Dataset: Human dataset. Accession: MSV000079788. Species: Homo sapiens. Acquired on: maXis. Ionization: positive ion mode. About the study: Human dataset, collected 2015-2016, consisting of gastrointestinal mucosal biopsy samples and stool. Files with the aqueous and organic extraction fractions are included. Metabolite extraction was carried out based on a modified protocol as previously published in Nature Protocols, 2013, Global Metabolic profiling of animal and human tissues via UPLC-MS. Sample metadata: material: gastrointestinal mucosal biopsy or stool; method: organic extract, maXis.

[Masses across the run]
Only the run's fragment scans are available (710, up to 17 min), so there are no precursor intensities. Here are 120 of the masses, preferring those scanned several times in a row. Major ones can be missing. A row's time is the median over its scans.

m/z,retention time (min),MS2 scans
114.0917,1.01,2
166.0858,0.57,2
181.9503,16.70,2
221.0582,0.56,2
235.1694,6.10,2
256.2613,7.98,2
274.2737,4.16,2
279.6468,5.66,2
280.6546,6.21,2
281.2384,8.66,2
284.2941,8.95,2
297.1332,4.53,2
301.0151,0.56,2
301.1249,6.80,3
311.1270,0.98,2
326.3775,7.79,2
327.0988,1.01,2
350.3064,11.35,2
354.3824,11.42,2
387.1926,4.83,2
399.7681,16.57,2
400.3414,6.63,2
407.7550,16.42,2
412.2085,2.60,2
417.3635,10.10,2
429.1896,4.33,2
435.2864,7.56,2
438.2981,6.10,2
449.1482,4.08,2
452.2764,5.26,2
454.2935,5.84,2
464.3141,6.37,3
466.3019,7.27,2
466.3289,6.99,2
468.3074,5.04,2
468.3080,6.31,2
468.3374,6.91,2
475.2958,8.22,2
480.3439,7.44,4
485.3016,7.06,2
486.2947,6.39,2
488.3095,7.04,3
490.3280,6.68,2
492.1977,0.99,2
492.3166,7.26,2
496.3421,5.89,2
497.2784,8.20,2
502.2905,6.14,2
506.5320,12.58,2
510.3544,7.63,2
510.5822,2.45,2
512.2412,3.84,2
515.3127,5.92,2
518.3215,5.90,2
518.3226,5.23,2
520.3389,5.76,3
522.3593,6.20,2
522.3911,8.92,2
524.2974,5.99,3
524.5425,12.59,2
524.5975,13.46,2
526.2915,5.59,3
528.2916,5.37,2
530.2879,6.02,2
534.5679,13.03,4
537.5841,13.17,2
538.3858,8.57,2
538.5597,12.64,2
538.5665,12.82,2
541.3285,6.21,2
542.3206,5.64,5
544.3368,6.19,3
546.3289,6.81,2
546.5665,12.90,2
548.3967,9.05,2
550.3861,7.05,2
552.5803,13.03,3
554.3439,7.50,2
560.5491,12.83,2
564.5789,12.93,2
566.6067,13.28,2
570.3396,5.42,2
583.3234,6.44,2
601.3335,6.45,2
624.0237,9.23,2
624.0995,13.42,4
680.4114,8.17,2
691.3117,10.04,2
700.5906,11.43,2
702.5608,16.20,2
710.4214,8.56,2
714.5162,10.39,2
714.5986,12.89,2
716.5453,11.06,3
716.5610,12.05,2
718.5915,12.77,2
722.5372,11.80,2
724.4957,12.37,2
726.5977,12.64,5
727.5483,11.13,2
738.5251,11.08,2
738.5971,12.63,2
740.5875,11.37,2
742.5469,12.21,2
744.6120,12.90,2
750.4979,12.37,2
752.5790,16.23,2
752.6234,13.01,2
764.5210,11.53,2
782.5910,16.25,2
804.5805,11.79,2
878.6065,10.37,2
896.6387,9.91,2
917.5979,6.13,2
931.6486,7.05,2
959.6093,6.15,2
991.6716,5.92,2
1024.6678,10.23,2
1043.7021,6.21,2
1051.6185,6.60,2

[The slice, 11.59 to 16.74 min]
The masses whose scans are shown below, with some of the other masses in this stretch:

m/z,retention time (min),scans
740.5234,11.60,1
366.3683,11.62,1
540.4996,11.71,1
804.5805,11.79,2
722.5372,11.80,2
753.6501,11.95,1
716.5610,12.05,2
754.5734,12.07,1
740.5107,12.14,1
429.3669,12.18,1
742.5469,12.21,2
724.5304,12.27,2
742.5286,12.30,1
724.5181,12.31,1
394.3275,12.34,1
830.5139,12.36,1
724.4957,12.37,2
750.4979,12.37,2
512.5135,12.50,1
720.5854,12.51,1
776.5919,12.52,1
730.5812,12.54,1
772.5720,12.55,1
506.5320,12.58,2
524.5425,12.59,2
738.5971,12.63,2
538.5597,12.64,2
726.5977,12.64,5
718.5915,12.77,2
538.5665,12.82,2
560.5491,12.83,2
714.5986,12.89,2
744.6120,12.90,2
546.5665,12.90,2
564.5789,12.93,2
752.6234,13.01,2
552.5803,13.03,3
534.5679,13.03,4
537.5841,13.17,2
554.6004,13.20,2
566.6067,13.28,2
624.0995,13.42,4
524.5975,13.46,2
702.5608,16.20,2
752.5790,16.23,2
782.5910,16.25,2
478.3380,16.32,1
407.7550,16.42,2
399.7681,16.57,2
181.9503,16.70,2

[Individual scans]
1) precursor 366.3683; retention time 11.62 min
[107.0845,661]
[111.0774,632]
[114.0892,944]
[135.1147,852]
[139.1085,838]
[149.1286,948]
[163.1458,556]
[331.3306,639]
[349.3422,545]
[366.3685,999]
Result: Neutral losses: NH3 to 349.3422, H2O + NH3 to 331.3306. No confident formula. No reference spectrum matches.

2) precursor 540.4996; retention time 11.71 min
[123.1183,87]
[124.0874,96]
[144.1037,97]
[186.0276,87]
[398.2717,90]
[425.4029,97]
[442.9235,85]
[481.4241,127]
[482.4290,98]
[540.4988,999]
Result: Neutral losses: C3H9N to 481.4241. Best ion formula, uncertain: C33H66NO4+.

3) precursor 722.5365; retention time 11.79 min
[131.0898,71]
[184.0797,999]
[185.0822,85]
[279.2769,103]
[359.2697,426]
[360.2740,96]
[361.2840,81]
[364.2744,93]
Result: Assigned product ions: 361.2840 C20H42O3P+, 359.2697 C20H40O3P+. Best ion formula, uncertain: C38H77NO9P+. Much of the strong signal is not assigned to this ion.

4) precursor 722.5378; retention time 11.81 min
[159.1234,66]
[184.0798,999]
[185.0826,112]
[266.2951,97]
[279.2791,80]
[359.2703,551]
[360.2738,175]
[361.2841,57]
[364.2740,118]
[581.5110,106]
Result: Assigned product ions: 581.5110 C36H69O5+, 361.2841 C20H42O3P+, 359.2703 C20H40O3P+. Best ion formula, uncertain: C38H77NO9P+.

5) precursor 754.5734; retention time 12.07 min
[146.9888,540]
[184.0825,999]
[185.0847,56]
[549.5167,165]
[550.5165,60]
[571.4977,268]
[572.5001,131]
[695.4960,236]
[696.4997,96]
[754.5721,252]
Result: Best ion formula, uncertain: C43H81NO7P+. A better scan would help confirm this.

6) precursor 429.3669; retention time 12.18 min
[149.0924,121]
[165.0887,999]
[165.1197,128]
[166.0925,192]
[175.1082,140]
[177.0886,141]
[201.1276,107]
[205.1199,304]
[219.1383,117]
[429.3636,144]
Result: No confident formula. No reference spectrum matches.

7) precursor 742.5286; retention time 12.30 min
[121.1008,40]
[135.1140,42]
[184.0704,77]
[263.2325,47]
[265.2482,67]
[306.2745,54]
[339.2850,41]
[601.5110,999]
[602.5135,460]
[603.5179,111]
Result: Neutral losses: C2H8NO4P to 601.5110. Best ion formula, uncertain: C41H75NO8P+. What was isolated is the M+2 isotope of that ion. (p = 0.61)

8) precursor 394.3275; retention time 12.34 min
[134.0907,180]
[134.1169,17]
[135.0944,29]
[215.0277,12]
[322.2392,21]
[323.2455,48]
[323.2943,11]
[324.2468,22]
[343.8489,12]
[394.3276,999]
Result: Low-mass fragments fit 134.1169 C6H16NO2+. No confident formula. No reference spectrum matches.

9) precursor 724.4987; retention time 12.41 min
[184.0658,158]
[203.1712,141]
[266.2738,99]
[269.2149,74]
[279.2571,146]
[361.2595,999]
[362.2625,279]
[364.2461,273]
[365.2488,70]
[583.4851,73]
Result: No confident formula. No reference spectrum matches.

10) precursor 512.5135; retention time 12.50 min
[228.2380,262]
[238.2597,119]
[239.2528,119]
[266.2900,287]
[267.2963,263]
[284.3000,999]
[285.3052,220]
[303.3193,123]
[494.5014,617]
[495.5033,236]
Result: Neutral losses: H2O to 494.5014. No confident formula. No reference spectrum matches.

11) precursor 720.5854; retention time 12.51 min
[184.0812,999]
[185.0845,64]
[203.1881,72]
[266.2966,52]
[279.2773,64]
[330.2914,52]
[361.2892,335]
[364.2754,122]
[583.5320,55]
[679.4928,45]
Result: Best ion formula, uncertain: C40H83NO7P+. A better scan would help confirm this.

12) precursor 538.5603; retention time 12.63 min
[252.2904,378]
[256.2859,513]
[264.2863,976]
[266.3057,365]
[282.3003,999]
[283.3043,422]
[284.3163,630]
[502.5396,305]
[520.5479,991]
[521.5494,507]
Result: Neutral losses: H2O to 520.5479, 2 H2O to 502.5396. No confident formula. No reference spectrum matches.

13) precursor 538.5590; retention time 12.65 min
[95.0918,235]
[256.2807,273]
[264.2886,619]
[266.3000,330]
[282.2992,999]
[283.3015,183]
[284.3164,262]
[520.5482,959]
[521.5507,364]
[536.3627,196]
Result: Neutral losses: H2O to 520.5482. Best ion formula, uncertain: C35H72NO2+. A better scan would help confirm this. Much of the strong signal is not assigned to this ion.

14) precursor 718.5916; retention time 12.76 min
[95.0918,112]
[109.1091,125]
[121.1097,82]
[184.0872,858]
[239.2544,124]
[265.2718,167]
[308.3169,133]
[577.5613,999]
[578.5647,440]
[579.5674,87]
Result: Best ion formula, uncertain: C44H80NO6+. A better scan would help confirm this. (p = 0.56)

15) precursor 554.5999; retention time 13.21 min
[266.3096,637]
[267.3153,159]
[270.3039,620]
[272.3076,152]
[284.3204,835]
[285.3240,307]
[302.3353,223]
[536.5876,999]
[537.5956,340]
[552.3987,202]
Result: Neutral losses: H2O to 536.5876. No confident formula. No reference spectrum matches.

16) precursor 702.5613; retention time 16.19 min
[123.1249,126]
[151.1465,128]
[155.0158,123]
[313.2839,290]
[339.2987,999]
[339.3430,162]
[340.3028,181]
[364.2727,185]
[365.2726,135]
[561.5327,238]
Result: No confident formula. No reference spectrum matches.

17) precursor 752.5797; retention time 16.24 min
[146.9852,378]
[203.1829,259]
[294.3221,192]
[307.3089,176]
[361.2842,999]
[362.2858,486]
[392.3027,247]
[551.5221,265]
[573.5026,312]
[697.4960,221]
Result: No confident formula. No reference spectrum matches.

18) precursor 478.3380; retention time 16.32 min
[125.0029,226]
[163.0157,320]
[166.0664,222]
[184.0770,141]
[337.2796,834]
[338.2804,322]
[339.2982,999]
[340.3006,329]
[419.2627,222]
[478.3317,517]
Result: Neutral losses: C3H9N to 419.2627. No confident formula. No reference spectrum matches.

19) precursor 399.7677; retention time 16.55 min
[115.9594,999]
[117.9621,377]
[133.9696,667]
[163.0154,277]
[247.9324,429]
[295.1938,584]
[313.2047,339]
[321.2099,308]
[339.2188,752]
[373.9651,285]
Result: Reads as inorganic or metal-containing ion. A better scan would help confirm this. (p = 0.75)

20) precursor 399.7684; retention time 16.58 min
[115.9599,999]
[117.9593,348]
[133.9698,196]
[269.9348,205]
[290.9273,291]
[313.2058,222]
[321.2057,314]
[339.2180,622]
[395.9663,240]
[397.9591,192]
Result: Reads as inorganic or metal-containing ion. A better scan would help confirm this. (p = 0.73)

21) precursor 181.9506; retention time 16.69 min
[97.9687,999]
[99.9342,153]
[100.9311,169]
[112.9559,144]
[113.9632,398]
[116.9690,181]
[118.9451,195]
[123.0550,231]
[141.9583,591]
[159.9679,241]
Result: Reads as inorganic or metal-containing ion. A better scan would help confirm this. (p = 0.78)

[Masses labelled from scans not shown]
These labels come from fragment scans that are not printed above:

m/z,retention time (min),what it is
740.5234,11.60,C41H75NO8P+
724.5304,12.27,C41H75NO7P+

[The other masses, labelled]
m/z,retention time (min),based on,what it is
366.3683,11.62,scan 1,no label
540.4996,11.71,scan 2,tentatively C33H66NO4+
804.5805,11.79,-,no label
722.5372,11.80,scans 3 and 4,tentatively C38H77NO9P+ (the spectrum may be mixed)
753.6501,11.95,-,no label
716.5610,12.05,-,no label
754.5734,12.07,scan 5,tentatively C43H81NO7P+
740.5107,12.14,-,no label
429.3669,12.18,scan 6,no label
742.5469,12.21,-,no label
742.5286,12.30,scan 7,perhaps an isotope peak of C41H75NO8P+
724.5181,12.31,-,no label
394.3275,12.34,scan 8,no label
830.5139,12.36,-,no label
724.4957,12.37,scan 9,no label
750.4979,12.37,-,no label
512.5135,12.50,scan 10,no label
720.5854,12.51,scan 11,tentatively C40H83NO7P+
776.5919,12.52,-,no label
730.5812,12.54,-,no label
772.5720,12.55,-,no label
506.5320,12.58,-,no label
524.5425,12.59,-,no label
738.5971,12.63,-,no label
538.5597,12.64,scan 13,tentatively C35H72NO2+ (the spectrum may be mixed)
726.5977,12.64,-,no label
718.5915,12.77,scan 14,tentatively C44H80NO6+
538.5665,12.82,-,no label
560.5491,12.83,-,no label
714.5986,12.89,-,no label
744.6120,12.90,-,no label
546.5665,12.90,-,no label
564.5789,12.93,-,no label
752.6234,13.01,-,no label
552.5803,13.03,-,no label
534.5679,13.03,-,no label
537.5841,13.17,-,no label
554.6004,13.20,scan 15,no label
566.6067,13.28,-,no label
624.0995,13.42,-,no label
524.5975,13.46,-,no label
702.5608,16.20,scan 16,no label
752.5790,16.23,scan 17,no label
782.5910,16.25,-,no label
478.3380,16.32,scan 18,no label
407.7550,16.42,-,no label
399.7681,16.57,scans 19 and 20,probably an inorganic or metal-containing ion
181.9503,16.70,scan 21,probably an inorganic or metal-containing ion